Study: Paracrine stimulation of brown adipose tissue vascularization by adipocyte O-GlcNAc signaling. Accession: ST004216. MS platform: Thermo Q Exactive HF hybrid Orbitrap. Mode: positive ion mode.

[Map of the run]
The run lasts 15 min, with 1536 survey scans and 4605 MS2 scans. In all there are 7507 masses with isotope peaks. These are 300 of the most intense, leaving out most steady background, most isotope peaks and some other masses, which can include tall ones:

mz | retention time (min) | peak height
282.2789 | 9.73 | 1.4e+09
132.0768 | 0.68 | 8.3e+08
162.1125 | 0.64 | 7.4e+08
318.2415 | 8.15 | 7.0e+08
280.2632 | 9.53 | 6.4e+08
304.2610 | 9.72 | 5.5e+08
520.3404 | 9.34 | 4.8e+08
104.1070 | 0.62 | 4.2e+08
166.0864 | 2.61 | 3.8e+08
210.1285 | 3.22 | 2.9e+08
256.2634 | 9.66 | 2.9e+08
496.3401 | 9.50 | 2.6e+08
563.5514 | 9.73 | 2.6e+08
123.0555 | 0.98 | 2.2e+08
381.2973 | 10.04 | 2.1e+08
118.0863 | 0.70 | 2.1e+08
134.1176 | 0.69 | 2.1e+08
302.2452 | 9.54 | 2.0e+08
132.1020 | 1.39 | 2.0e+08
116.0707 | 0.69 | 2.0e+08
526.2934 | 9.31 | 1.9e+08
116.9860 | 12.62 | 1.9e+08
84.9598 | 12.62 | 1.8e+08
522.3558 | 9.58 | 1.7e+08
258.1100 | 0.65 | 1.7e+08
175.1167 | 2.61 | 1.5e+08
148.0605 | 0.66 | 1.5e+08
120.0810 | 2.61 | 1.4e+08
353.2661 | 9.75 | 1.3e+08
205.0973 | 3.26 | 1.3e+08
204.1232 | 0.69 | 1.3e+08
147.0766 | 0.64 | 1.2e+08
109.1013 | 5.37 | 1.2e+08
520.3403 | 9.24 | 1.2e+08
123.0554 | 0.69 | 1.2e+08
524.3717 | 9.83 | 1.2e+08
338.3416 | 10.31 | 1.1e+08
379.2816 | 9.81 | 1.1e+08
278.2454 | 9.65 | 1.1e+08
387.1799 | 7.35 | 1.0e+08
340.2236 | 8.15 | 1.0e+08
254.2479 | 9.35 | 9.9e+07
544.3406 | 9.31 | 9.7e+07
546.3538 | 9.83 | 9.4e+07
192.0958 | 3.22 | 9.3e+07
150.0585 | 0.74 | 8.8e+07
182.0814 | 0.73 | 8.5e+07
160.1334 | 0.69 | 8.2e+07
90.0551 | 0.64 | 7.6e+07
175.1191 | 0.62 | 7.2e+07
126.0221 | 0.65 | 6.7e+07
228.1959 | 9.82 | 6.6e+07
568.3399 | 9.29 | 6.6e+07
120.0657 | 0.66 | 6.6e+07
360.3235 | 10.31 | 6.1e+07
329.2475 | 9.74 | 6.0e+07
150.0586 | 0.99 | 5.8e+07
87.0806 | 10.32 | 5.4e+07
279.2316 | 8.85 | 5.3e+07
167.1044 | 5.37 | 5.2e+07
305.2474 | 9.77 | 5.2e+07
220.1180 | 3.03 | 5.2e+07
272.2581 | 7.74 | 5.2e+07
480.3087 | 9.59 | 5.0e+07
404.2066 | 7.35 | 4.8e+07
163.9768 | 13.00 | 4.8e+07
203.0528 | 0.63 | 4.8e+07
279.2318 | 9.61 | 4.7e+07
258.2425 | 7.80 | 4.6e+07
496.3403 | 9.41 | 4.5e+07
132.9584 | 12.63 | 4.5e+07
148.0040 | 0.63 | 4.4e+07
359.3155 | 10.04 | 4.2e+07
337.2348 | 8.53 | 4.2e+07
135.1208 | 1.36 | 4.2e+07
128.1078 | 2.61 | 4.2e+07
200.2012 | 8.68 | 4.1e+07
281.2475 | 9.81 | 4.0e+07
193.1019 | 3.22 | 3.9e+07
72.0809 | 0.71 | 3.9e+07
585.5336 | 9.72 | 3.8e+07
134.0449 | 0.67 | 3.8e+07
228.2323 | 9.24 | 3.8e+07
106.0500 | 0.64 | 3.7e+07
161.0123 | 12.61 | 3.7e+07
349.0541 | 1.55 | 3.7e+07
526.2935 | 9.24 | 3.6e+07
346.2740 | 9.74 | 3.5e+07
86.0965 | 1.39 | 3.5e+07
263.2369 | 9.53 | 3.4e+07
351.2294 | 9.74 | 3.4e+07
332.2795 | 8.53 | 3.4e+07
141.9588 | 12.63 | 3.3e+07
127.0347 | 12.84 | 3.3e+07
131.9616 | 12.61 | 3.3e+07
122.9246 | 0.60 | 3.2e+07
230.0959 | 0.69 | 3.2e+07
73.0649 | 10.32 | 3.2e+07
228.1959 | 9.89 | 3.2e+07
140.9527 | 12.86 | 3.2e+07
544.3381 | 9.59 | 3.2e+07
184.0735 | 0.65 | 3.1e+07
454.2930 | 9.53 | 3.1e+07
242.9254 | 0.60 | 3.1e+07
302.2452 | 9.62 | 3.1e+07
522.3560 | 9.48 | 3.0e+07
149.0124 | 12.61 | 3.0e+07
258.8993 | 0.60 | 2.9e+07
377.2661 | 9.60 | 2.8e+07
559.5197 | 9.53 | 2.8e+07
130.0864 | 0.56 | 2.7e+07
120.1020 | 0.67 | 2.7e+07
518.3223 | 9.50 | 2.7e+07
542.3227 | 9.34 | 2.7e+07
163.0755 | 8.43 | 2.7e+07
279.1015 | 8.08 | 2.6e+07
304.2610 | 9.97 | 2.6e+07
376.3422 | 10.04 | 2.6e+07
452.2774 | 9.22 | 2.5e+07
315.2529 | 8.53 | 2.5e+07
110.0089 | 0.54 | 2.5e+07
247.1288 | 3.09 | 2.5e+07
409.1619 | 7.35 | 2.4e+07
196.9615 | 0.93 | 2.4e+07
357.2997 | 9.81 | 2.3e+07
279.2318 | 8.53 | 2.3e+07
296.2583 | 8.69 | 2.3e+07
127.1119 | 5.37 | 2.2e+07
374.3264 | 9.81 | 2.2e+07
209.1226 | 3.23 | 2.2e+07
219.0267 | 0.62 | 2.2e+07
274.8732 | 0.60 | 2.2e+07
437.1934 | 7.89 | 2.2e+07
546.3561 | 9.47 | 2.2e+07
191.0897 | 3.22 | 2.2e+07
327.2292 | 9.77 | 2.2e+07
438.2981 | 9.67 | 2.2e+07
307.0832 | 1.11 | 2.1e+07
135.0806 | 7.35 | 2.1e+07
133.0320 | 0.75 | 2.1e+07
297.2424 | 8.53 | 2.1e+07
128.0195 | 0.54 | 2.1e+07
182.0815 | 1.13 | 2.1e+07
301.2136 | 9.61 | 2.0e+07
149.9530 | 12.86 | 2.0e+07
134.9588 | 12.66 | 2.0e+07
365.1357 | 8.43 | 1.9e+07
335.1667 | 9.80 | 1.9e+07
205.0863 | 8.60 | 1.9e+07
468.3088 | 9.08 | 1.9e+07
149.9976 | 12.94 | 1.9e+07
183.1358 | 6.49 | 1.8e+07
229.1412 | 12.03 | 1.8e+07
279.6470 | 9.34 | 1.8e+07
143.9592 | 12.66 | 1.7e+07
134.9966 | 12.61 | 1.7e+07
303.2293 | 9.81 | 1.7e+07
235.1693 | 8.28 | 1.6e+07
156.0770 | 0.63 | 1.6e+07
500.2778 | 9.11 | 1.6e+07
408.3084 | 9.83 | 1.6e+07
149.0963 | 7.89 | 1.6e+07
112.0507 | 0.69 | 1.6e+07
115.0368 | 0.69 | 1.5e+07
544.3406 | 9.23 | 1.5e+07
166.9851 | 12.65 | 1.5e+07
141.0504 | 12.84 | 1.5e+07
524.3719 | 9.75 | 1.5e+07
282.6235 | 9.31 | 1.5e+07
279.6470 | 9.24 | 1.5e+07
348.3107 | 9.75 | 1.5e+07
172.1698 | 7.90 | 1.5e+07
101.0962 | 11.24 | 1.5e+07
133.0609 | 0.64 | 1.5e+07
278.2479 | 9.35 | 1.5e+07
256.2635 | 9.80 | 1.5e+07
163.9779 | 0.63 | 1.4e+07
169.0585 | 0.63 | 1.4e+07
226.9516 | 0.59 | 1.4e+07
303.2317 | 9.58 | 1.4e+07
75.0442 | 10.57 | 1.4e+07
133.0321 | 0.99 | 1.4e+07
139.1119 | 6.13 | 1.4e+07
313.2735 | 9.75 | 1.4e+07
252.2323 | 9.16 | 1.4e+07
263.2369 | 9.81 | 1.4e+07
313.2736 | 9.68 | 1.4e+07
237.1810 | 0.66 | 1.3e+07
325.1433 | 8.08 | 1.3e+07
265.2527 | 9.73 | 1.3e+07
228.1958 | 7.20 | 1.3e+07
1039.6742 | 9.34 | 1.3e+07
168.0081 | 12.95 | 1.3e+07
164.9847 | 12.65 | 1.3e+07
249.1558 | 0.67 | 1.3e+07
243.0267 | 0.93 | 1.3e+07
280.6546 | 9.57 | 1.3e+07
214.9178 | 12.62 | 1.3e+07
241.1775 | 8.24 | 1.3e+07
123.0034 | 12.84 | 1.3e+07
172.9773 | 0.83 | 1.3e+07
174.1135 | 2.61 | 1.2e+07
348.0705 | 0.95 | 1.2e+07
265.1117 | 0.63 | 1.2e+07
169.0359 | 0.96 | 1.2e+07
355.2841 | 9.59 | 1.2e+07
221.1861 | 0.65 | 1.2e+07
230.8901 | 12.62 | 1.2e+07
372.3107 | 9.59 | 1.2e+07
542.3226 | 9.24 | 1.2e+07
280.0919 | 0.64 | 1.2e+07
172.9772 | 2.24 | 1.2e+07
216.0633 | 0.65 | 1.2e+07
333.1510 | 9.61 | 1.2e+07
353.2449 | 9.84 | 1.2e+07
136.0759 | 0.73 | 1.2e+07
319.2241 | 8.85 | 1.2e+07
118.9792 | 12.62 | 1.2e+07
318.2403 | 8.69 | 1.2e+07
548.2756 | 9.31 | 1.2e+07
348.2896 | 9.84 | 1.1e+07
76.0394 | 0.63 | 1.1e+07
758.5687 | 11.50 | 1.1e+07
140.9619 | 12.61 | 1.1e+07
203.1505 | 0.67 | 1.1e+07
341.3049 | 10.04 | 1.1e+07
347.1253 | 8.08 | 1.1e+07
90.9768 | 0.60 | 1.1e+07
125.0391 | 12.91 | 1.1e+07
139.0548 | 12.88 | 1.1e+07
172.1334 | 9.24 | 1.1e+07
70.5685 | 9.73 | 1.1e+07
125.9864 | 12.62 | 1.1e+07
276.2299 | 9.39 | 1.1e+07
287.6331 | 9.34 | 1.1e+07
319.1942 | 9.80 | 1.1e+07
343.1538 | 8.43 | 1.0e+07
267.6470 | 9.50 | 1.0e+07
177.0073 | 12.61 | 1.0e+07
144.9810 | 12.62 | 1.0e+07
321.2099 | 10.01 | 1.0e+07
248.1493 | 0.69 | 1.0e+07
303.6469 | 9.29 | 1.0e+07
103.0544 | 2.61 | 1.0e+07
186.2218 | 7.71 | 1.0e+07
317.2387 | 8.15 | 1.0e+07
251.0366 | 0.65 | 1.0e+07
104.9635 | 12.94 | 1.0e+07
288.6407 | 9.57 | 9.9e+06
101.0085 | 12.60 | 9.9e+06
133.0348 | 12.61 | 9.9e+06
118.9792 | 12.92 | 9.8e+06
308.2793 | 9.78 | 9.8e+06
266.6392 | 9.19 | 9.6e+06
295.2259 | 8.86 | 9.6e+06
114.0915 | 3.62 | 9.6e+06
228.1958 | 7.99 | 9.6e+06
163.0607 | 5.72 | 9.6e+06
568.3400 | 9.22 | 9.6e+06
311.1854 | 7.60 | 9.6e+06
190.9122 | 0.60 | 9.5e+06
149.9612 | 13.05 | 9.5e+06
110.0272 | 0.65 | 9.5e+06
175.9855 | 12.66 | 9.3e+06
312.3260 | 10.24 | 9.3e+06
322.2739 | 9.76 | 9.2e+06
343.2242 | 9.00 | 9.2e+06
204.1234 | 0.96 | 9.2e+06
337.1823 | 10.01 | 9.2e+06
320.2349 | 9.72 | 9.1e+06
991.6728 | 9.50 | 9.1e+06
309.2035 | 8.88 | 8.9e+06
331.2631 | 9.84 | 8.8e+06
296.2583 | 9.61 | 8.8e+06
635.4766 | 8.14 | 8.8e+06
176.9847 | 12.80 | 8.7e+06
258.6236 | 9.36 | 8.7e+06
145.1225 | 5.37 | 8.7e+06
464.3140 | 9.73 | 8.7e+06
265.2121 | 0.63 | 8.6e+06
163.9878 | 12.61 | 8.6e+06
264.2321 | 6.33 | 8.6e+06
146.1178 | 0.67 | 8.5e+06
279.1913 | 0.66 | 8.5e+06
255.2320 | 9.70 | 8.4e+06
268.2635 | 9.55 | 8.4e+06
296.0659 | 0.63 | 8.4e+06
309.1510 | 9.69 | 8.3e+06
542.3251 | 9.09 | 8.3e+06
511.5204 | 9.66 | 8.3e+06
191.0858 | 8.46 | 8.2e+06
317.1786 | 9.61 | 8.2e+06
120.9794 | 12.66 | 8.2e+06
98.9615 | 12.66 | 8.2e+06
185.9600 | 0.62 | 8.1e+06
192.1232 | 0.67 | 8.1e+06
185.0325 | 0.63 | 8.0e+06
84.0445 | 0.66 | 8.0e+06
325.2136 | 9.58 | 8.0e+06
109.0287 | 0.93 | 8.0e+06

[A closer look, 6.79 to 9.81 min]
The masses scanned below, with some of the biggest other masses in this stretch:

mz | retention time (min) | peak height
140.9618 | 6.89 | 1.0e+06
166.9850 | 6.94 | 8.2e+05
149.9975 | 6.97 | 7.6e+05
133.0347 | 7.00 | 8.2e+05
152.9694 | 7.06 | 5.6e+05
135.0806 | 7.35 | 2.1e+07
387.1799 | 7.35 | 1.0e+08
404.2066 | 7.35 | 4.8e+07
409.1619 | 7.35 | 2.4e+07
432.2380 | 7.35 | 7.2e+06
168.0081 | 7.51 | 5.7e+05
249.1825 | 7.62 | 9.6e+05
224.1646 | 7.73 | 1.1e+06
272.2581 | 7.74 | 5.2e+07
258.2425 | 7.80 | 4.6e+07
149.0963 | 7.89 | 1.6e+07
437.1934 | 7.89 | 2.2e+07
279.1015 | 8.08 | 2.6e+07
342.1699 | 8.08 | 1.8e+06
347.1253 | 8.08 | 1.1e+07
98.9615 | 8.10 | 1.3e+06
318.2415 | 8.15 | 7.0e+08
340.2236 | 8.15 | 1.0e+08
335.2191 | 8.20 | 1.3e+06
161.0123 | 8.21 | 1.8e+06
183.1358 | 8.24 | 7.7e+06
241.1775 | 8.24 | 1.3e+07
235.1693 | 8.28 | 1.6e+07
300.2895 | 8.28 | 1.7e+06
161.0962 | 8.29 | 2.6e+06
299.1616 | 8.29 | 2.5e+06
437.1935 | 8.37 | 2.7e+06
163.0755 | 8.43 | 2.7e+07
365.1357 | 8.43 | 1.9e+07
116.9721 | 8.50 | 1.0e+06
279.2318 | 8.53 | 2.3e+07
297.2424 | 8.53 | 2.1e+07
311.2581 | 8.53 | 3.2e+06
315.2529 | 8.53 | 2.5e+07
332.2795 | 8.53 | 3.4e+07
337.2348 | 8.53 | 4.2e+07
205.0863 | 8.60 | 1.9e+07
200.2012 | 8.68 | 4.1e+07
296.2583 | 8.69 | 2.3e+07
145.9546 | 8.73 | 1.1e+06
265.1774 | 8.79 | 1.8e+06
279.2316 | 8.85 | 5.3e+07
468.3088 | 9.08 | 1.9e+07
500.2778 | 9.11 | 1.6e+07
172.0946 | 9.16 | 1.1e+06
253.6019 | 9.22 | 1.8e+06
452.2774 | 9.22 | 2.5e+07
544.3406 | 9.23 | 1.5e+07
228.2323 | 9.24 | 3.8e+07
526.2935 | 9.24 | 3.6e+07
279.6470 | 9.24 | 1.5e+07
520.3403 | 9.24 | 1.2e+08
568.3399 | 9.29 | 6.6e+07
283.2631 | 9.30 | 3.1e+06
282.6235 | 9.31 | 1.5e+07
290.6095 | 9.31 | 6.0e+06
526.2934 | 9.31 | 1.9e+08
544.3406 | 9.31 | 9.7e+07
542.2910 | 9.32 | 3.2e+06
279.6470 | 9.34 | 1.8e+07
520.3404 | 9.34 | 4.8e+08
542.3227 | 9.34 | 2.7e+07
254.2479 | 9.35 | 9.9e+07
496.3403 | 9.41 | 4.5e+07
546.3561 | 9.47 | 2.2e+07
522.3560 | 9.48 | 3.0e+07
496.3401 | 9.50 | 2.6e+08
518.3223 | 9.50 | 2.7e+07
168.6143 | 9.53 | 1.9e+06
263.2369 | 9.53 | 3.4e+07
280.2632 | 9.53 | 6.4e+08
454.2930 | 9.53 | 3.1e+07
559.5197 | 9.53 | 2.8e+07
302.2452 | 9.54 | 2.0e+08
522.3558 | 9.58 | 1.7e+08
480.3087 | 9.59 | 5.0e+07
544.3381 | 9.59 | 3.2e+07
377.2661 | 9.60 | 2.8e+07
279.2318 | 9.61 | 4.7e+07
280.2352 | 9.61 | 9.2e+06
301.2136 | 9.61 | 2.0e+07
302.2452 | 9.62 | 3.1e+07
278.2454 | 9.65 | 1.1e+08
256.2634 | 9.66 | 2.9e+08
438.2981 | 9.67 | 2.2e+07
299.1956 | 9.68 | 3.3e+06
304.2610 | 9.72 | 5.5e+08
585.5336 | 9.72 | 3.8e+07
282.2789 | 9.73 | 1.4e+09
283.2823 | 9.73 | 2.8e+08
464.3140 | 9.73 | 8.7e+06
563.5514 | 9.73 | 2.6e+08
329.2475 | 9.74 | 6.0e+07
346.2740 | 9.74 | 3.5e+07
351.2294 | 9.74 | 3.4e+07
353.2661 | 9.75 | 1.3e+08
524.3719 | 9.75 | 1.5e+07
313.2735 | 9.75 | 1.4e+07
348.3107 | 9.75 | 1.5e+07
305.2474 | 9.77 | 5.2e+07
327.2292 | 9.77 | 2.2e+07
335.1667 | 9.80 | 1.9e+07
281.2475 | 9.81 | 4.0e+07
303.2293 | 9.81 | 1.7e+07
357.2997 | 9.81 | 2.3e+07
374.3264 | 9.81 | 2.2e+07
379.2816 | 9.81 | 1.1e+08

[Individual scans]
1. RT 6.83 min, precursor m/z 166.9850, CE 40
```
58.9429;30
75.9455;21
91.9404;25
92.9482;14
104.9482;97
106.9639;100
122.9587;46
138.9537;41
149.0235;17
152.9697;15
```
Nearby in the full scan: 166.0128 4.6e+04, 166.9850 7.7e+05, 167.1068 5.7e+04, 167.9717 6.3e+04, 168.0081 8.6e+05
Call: Reads as inorganic or metal-containing ion.

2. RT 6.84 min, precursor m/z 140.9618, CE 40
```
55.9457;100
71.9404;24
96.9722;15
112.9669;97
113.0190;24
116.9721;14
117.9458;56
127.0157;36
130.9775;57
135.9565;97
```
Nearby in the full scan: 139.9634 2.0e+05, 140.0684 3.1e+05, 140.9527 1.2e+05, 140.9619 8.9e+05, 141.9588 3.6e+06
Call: Reads as inorganic or metal-containing ion.

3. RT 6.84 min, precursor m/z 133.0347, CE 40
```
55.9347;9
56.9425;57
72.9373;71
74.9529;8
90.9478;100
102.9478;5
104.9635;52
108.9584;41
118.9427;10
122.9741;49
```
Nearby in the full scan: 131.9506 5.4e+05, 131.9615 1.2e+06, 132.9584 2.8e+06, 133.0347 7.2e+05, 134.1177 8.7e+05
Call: Reads as inorganic or metal-containing ion. The spectrum may be mixed.

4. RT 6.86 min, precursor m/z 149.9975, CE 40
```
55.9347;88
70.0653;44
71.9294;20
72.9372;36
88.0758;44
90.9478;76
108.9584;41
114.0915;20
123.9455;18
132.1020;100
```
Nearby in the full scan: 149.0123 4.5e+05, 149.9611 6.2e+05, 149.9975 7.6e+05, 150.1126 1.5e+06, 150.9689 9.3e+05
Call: Reads as inorganic or metal-containing ion. The spectrum may be mixed.

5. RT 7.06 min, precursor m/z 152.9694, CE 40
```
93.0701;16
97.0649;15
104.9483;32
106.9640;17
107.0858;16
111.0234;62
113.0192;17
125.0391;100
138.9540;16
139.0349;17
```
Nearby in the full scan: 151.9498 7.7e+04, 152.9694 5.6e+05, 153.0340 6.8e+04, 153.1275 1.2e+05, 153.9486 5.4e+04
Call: Precursor loses CH2O2 to 106.9640.

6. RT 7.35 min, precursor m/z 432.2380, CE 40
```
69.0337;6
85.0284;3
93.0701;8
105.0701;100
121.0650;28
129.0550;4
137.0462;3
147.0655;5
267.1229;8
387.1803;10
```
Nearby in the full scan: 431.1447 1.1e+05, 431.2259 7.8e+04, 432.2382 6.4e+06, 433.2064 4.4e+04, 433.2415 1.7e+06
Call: Best ion formula, uncertain: C24H34NO6+.
Peak formulas, by exact mass: 69.0337 C4H5O+ | 93.0701 C7H9+ | 105.0701 C8H9+ | 121.0650 C8H9O+ | 129.0550 C6H9O3+ | 147.0655 C6H11O4+ | 267.1229 C14H19O5+ | 387.1803 C22H27O6+

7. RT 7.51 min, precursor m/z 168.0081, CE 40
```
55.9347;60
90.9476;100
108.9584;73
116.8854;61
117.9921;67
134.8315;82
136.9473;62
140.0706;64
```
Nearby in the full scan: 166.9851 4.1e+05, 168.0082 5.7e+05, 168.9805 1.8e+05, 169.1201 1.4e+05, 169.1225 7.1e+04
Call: Reads as inorganic or metal-containing ion.

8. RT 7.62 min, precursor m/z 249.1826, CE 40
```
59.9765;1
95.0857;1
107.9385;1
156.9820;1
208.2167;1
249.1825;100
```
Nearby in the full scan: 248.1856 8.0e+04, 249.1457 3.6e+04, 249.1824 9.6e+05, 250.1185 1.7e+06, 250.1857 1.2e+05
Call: Ion formula C14H26NaO2+; adduct and structure open. This ion alone may not settle the call.

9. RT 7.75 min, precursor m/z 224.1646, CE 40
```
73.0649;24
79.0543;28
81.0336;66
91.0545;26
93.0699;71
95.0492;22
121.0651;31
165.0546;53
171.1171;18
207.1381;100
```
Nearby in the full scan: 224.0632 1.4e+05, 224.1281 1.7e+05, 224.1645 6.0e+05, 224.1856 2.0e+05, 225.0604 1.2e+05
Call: Best ion formula, uncertain: C13H22NO2+. The spectrum may be mixed.
Peak formulas, by exact mass: 73.0649 C4H9O+ | 79.0543 C6H7+ | 81.0336 C5H5O+ | 91.0545 C7H7+ | 93.0699 C7H9+ | 95.0492 C6H7O+ | 121.0651 C8H9O+ | 171.1171 C13H15+ | 207.1381 C13H19O2+

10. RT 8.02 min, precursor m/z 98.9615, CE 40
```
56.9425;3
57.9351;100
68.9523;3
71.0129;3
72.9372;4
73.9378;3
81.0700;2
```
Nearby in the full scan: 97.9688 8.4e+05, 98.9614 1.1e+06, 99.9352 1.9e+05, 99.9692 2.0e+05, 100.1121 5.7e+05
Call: Reads as inorganic or metal-containing ion.

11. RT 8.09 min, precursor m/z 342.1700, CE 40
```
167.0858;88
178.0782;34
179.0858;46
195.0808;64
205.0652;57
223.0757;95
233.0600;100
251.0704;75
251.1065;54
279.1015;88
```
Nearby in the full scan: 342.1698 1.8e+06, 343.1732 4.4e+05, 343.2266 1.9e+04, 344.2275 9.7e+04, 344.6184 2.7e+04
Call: Likely formula C20H20O4 ([M+NH4]+, ion C20H24NO4+).
Possible structures for C20H20O4 [M+NH4]+ (probability): diethyl (E)-2,3-diphenylbut-2-enedioate, CCOC(=O)C(=C(C(=O)OCC)c1ccccc1)c1ccccc1 (0.50) | diethyl 9,10-dihydrophenanthrene-4,5-dicarboxylate, CCOC(=O)c1cccc2c1-c1c(cccc1C(=O)OCC)CC2 (0.03) | not listed (0.47)
Peak formulas, by exact mass: 167.0858 C13H11+ | 178.0782 C14H10+• | 179.0858 C14H11+ | 195.0808 C14H11O+ | 223.0757 C15H11O2+ | 251.1065 C17H15O2+ | 279.1015 C18H15O3+

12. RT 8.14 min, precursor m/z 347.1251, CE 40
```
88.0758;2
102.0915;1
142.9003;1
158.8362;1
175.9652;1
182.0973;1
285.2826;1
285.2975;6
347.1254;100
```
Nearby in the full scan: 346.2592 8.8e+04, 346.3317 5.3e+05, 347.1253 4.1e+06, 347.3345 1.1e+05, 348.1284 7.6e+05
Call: Elutes with scan 11, and the two masses fit one molecule, C20H20O4, as [M+NH4]+ there and [M+Na]+ here. So this ion is probably C20H20NaO4+.

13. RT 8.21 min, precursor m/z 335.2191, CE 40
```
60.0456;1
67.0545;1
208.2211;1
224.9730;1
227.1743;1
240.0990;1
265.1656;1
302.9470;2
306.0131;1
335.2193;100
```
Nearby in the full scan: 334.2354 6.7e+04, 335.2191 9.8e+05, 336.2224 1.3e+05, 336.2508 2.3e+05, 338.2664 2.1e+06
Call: Ion formula C18H32NaO4+; adduct and structure open. This ion alone may not settle the call.

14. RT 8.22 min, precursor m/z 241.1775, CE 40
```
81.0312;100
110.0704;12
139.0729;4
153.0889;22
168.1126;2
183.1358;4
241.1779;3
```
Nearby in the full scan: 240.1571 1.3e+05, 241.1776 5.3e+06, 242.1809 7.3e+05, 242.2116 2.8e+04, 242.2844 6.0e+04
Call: Formula candidates: C12H26NaO3+ 0.20.

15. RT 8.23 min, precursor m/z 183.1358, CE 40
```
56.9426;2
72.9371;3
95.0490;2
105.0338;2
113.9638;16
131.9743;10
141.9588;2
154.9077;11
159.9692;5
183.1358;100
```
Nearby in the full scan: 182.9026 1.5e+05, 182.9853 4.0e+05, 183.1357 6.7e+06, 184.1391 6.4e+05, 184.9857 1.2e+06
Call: Reads as inorganic or metal-containing ion.

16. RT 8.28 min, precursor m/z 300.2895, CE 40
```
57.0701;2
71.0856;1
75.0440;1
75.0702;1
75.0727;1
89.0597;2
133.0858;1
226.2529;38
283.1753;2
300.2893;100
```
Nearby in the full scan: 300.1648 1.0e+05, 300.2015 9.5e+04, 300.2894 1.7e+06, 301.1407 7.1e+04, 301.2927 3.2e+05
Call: Likely formula C18H37NO2 ([M+H]+, ion C18H38NO2+).
Peak formulas, by exact mass: 57.0701 C4H9+ | 226.2529 C15H32N+ | 300.2893 C18H38NO2+ precursor

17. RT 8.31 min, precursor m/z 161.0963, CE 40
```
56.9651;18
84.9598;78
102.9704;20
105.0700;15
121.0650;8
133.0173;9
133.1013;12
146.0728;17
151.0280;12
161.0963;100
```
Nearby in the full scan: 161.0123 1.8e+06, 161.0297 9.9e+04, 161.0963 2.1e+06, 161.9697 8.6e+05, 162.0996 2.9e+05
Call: Best ion formula, uncertain: C11H13O+.

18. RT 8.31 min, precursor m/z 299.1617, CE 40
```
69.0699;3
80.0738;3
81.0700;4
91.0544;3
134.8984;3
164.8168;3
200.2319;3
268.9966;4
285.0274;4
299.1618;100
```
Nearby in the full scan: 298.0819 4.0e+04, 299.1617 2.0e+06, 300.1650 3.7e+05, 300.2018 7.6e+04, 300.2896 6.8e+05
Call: Ion formula C17H24NaO3+; adduct and structure open. This ion alone may not settle the call.

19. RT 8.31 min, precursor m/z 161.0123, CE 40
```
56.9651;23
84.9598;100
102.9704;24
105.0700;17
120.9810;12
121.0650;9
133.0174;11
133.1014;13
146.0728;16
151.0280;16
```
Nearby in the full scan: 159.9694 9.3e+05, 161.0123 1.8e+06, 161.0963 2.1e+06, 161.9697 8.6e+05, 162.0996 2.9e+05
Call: Reads as calcium adduct ion (CaC4H9O4+). The spectrum may be mixed.

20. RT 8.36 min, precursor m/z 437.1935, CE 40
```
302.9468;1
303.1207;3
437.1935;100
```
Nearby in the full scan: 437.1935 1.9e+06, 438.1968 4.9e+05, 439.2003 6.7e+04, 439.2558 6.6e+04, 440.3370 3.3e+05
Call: Likely formula C24H30O6 ([M+Na]+, ion C24H30NaO6+). This scan alone may not settle the call.
Possible structures for C24H30O6 [M+Na]+ (probability): Dimethyldibenzylidene sorbitol, Cc1ccc(C2OC3COC(c4ccc(C)c(C)c4)OC3C(C(O)CO)O2)cc1C (0.21) | CCc1ccc(C2OC3COC(c4ccc(CC)cc4)OC3C(C(O)CO)O2)cc1 (0.05) | Cc1ccc(C2OC3COC(c4ccc(C)cc4C)OC3C(C(O)CO)O2)c(C)c1 (0.04) | Cc1ccc(C2OCC(C3OC(c4ccc(C)c(C)c4)OC3C(O)CO)O2)cc1C (0.04) | not listed (0.66)
Peak formulas, by exact mass: 303.1207 C15H20NaO5+ | 437.1935 C24H30NaO6+ precursor

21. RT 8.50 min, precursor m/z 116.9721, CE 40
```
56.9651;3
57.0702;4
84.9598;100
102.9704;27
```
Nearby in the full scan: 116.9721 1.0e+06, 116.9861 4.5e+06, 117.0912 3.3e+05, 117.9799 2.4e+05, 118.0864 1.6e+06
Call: Reads as inorganic or metal-containing ion. The spectrum may be mixed.

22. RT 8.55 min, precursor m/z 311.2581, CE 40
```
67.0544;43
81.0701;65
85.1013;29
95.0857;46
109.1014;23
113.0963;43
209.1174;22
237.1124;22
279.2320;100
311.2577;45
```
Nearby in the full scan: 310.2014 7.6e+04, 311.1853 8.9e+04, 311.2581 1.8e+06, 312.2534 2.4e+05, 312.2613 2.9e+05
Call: Likely the lipid FA 18:2;O methyl ester (C19H34O3, [M+H]+).
Peak formulas, by exact mass: 67.0544 C5H7+ | 81.0701 C6H9+ | 85.1013 C6H13+ | 95.0857 C7H11+ | 109.1014 C8H13+ | 113.0963 C7H13O+ | 279.2320 C18H31O2+ | 311.2577 C19H35O3+ precursor

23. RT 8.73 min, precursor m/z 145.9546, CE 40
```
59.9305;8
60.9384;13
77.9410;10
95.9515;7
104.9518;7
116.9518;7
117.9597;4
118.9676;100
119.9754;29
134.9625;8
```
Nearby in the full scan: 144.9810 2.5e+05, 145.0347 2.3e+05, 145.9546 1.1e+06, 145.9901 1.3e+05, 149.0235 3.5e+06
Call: Reads as inorganic or metal-containing ion.

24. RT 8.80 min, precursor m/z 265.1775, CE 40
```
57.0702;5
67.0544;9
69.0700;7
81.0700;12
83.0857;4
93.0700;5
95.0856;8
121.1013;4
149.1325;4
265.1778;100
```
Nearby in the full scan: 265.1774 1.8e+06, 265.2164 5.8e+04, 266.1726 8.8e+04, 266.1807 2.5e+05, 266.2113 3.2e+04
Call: Best ion formula, uncertain: C14H26NaO3+.
Peak formulas, by exact mass: 57.0702 C4H9+ | 67.0544 C5H7+ | 69.0700 C5H9+ | 81.0700 C6H9+ | 83.0857 C6H11+ | 93.0700 C7H9+ | 95.0856 C7H11+ | 121.1013 C9H13+ | 149.1325 C11H17+ | 265.1778 C14H26NaO3+ precursor

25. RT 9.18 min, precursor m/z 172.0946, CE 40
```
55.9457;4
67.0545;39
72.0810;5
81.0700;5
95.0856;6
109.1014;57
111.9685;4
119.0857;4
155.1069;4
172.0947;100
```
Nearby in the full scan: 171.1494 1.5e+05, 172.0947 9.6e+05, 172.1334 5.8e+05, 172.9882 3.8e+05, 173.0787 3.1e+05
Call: Ion formula C6H15NNaO3+; adduct and structure open. This ion alone may not settle the call.

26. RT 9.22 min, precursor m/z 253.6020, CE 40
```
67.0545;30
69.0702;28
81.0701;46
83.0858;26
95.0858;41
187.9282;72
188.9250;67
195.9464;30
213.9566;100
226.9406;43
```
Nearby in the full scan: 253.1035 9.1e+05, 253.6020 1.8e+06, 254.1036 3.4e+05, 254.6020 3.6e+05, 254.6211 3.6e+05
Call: No annotation. The spectrum may be mixed.

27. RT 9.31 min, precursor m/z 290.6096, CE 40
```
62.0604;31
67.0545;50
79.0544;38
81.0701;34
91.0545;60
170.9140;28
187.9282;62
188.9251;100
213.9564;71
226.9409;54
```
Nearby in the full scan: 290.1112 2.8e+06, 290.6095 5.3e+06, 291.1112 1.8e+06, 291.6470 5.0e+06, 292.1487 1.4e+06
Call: Reads as multiply charged ion. This ion alone may not settle the call.

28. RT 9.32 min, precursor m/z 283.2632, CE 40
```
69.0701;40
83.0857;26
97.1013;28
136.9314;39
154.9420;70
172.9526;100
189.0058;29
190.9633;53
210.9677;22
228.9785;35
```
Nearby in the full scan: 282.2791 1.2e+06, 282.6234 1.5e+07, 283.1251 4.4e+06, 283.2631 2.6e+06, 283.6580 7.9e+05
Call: Best ion formula, uncertain: C18H35O2+. This spectrum alone may not be enough to confirm it. Some main peaks are unassigned, so the spectrum may be mixed. The spectrum may be mixed.

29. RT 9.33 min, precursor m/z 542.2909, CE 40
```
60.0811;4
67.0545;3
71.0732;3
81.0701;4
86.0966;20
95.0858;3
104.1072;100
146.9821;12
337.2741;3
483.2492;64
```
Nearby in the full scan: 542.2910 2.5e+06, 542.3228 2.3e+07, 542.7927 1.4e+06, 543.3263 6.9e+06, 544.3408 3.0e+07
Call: Not annotated. The spectrum may be mixed.

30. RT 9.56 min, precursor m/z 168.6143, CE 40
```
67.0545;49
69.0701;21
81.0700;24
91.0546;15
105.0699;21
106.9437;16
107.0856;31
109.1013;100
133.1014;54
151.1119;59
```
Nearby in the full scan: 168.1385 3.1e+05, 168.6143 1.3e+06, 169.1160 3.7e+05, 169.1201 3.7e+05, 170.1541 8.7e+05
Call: Unknown. The spectrum may be mixed.

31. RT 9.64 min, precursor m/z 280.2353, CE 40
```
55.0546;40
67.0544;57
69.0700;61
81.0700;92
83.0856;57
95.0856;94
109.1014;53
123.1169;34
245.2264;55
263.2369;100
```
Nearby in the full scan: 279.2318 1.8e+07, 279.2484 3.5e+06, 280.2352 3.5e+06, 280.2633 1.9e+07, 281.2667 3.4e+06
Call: Ion formula C18H31O2+; adduct and structure open. Likely class: Fatty Acyls. The selected precursor is its M+1 isotope peak. The spectrum may be mixed.

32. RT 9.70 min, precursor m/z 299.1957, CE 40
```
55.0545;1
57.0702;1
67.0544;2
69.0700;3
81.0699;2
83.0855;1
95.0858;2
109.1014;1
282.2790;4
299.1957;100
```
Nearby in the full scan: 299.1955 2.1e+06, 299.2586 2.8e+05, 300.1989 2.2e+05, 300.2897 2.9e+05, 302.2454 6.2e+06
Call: Not annotated.

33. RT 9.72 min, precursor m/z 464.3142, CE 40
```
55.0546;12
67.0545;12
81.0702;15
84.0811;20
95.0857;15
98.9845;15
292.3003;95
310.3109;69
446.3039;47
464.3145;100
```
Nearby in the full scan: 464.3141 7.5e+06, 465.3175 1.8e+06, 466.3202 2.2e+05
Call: Likely formula C23H46NO6P ([M+H]+, ion C23H47NO6P+). Likely class: Glycerophospholipids.
Possible structures for C23H46NO6P [M+H]+ (probability): CCCCCC=CCC=CCCCCCCCCNCCOP(=O)(O)OCC(O)CO (in silico) (0.13) | not listed (0.87)
Peak formulas, by exact mass: 55.0546 C4H7+ | 67.0545 C5H7+ | 81.0702 C6H9+ | 84.0811 C5H10N+ | 95.0857 C7H11+ | 98.9845 H4O4P+ | 292.3003 C20H38N+ | 310.3109 C20H40NO+ | 446.3039 C23H45NO5P+ | 464.3145 C23H47NO6P+ precursor

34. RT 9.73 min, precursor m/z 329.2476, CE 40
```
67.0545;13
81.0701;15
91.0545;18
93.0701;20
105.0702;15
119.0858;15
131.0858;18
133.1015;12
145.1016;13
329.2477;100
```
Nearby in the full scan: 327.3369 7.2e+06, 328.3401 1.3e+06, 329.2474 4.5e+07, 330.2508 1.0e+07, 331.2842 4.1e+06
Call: Ion formula C22H33O2+; adduct and structure open. Likely class: Fatty Acyls.
Peak formulas, by exact mass: 67.0545 C5H7+ | 81.0701 C6H9+ | 91.0545 C7H7+ | 93.0701 C7H9+ | 105.0702 C8H9+ | 119.0858 C9H11+ | 131.0858 C10H11+ | 133.1015 C10H13+ | 145.1016 C11H13+ | 329.2477 C22H33O2+ precursor

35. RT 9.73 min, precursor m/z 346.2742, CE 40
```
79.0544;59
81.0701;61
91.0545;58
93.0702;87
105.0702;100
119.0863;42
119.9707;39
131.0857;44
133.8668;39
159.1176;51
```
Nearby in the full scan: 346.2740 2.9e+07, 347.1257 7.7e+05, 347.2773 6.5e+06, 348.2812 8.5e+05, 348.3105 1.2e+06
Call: Ion formula C22H36NO2+; adduct and structure open.
Peak formulas, by exact mass: 79.0544 C6H7+ | 81.0701 C6H9+ | 91.0545 C7H7+ | 93.0702 C7H9+ | 105.0702 C8H9+ | 119.0863 C9H11+ | 131.0857 C10H11+ | 159.1176 C12H15+

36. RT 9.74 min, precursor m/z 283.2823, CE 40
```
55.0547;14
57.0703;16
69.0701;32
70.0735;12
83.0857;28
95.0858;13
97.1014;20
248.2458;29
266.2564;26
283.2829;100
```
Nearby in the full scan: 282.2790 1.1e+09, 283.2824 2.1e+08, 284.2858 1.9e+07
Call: Precursor loses NH3 to 266.2564, H2O + NH3 to 248.2458.

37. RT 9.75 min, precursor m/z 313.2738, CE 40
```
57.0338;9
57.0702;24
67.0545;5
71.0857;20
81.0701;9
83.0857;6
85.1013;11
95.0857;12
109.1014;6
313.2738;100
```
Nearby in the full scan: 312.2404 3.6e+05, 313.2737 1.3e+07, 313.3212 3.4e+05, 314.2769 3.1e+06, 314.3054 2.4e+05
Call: Ion formula C19H37O3+; adduct and structure open. Likely class: Glycerolipids.
Peak formulas, by exact mass: 57.0338 C3H5O+ | 57.0702 C4H9+ | 67.0545 C5H7+ | 71.0857 C5H11+ | 81.0701 C6H9+ | 83.0857 C6H11+ | 85.1013 C6H13+ | 95.0857 C7H11+ | 109.1014 C8H13+ | 313.2738 C19H37O3+ precursor

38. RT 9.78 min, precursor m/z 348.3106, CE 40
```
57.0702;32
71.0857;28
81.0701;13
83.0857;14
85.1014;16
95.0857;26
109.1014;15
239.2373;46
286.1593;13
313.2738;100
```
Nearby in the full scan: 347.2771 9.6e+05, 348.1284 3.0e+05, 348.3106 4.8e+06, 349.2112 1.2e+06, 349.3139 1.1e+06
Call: Level 3: C19H38O4 | [M+NH4]+ | MG 16:0 or isomer. (monoacylglycerol).
Peak formulas, by exact mass: 71.0857 C5H11+ | 81.0701 C6H9+ | 83.0857 C6H11+ | 85.1014 C6H13+ | 95.0857 C7H11+ | 109.1014 C8H13+ | 239.2373 C16H31O+ | 313.2738 C19H37O3+

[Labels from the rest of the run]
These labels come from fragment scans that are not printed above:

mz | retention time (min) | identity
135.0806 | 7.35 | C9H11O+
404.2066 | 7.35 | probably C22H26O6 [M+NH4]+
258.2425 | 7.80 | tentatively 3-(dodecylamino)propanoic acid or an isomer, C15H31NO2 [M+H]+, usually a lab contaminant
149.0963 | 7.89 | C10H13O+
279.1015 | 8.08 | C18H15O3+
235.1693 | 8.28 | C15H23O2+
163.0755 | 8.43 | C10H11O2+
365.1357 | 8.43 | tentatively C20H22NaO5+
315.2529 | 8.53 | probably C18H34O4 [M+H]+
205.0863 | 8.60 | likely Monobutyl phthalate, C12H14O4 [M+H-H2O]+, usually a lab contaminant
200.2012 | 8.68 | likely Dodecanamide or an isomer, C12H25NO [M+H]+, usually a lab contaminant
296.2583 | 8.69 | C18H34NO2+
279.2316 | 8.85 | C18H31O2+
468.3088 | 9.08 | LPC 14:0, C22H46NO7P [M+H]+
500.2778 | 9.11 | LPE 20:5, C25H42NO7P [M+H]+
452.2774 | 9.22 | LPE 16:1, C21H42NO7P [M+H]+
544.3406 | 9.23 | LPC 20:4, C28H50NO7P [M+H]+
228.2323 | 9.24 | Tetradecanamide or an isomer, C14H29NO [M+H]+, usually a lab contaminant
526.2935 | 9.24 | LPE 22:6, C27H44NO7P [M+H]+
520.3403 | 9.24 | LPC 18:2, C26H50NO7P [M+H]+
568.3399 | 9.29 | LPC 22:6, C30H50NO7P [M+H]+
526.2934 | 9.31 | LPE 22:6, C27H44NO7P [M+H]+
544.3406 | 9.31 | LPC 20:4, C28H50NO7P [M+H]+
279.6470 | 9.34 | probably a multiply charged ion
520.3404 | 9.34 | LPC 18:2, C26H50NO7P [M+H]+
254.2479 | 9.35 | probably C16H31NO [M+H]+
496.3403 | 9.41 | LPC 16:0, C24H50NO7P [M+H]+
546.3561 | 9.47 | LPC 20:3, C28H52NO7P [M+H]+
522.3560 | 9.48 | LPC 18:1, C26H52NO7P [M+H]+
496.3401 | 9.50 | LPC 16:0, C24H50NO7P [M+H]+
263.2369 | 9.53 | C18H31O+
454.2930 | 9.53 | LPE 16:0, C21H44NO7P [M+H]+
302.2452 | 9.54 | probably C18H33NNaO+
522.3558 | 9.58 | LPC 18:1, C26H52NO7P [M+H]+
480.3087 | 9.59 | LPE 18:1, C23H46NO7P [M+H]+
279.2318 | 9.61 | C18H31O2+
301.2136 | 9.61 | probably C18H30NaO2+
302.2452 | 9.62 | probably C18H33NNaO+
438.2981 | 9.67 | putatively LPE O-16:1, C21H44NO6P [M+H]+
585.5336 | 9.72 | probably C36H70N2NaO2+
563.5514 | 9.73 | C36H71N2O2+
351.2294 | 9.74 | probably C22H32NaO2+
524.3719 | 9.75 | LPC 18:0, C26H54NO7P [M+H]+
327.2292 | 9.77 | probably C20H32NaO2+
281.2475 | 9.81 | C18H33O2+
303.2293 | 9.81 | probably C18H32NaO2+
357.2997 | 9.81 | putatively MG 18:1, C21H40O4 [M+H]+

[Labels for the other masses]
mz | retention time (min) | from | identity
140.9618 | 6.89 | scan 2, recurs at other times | probably an inorganic or metal-containing ion (perhaps background, or a peak's tail)
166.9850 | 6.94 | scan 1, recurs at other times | probably an inorganic or metal-containing ion (perhaps background, or a peak's tail)
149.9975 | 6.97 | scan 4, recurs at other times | probably an inorganic or metal-containing ion (perhaps background, or a peak's tail)
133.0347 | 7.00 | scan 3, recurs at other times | probably an inorganic or metal-containing ion (perhaps background, or a peak's tail)
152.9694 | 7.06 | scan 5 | unlabelled
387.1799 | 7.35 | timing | probably [M+H]+ of the molecule that gives 404.2066 (C22H26O6)
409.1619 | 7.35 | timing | probably [M+Na]+ of the molecule that gives 404.2066 (C22H26O6)
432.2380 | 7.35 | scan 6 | tentatively C24H34NO6+
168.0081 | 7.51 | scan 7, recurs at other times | probably an inorganic or metal-containing ion (perhaps background, or a peak's tail)
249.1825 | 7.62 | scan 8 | probably C14H26NaO2+
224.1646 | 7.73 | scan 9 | tentatively C13H22NO2+ (the spectrum may be mixed)
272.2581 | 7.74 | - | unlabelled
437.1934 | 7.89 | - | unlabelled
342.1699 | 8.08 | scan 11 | probably C20H20O4 [M+NH4]+
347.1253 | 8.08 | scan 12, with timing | probably [M+Na]+ of the molecule that gives 342.1699 (C20H20O4)
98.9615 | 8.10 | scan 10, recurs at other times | probably an inorganic or metal-containing ion (perhaps background, or a peak's tail)
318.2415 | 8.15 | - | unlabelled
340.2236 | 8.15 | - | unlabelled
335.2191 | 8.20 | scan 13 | probably C18H32NaO4+
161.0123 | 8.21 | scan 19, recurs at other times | probably a calcium adduct ion (perhaps background, or a peak's tail)
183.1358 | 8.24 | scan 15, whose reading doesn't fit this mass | unlabelled
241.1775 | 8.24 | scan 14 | unlabelled
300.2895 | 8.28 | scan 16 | probably C18H37NO2 [M+H]+
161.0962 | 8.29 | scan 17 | tentatively C11H13O+
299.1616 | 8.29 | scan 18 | probably C17H24NaO3+
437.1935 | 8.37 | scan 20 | probably C24H30O6 [M+Na]+
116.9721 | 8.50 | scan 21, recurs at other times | probably an inorganic or metal-containing ion (perhaps background, or a peak's tail)
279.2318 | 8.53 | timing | probably [M+H-2H2O]+ of the molecule that gives 315.2529 (C18H34O4)
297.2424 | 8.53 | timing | probably [M+H-H2O]+ of the molecule that gives 315.2529 (C18H34O4)
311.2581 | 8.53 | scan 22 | likely FA 18:2;O methyl ester, C19H34O3 [M+H]+
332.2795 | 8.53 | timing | probably [M+NH4]+ of the molecule that gives 315.2529 (C18H34O4)
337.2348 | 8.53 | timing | probably [M+Na]+ of the molecule that gives 315.2529 (C18H34O4)
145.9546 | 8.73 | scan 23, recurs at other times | probably an inorganic or metal-containing ion (perhaps background, or a peak's tail)
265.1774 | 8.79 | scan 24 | tentatively C14H26NaO3+
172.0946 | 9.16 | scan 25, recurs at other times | probably C6H15NNaO3+ (perhaps background, or a peak's tail)
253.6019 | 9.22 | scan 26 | unlabelled
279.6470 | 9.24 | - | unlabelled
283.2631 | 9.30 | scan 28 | tentatively C18H35O2+ (the spectrum may be mixed)
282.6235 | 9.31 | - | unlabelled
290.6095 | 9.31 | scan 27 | probably a multiply charged ion
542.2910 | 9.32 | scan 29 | unlabelled
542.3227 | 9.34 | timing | probably [M+Na]+ of the molecule that gives 520.3404 (LPC 18:2)
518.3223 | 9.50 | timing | probably [M+Na]+ of the molecule that gives 496.3401 (LPC 16:0)
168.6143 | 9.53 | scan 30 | unlabelled
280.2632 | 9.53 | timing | probably [M+H]+ of the molecule that gives 302.2452 (C18H33NO)
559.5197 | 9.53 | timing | probably [2M+H]+ of the molecule that gives 302.2452 (C18H33NO)
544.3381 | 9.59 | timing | probably [M+Na]+ of the molecule that gives 522.3558 (LPC 18:1)
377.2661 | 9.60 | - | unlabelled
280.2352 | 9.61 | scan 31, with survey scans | probably an isotope peak of 279.2318
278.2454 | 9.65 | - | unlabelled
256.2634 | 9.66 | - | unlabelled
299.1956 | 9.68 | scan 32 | unlabelled
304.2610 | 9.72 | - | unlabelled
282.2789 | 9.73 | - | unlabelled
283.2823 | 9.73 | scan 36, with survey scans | probably an isotope peak of 282.2789
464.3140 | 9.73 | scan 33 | probably C23H46NO6P [M+H]+
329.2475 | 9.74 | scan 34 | C22H33O2+
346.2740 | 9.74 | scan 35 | C22H36NO2+
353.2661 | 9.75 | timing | probably [M+Na]+ of the molecule that gives 348.3107 (tentatively MG 16:0 or an isomer)
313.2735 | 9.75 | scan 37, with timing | probably [M+H-H2O]+ of the molecule that gives 348.3107 (tentatively MG 16:0 or an isomer)
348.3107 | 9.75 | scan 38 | tentatively MG 16:0 or an isomer, C19H38O4 [M+NH4]+
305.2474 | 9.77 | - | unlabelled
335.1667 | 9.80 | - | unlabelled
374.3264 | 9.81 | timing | probably [M+NH4]+ of the molecule that gives 357.2997 (putatively MG 18:1)
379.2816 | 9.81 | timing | probably [M+Na]+ of the molecule that gives 357.2997 (putatively MG 18:1)

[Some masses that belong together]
- At 7.35 min, 3 masses probably come from one molecule, C22H26O6: 404.2066 [M+NH4]+, 387.1799 [M+H]+ and 409.1619 [M+Na]+.
- At 8.08 min, 2 masses probably come from one molecule, C20H20O4: 342.1699 [M+NH4]+ and 347.1253 [M+Na]+.
- At 8.53 min, 5 masses probably come from one molecule, C18H34O4: 315.2529 [M+H]+, 337.2348 [M+Na]+, 332.2795 [M+NH4]+, 297.2424 [M+H-H2O]+ and 279.2318 [M+H-2H2O]+.
- At 9.34 min, 2 masses probably come from one molecule, LPC 18:2 (C26H50NO7P): 520.3404 [M+H]+ and 542.3227 [M+Na]+.
- At 9.50 min, 2 masses probably come from one molecule, LPC 16:0 (C24H50NO7P): 496.3401 [M+H]+ and 518.3223 [M+Na]+.
- At 9.54 min, 3 masses probably come from one molecule, C18H33NO: 302.2452 [M+Na]+, 280.2632 [M+H]+ and 559.5197 [2M+H]+.
- At 9.58 min, 2 masses probably come from one molecule, LPC 18:1 (C26H52NO7P): 522.3558 [M+H]+ and 544.3381 [M+Na]+.
- At 9.75 min, 3 masses probably come from one molecule, tentatively MG 16:0 or an isomer (C19H38O4): 348.3107 [M+NH4]+, 353.2661 [M+Na]+ and 313.2735 [M+H-H2O]+.
- At 9.81 min, 3 masses probably come from one molecule, putatively MG 18:1 (C21H40O4): 357.2997 [M+H]+, 379.2816 [M+Na]+ and 374.3264 [M+NH4]+.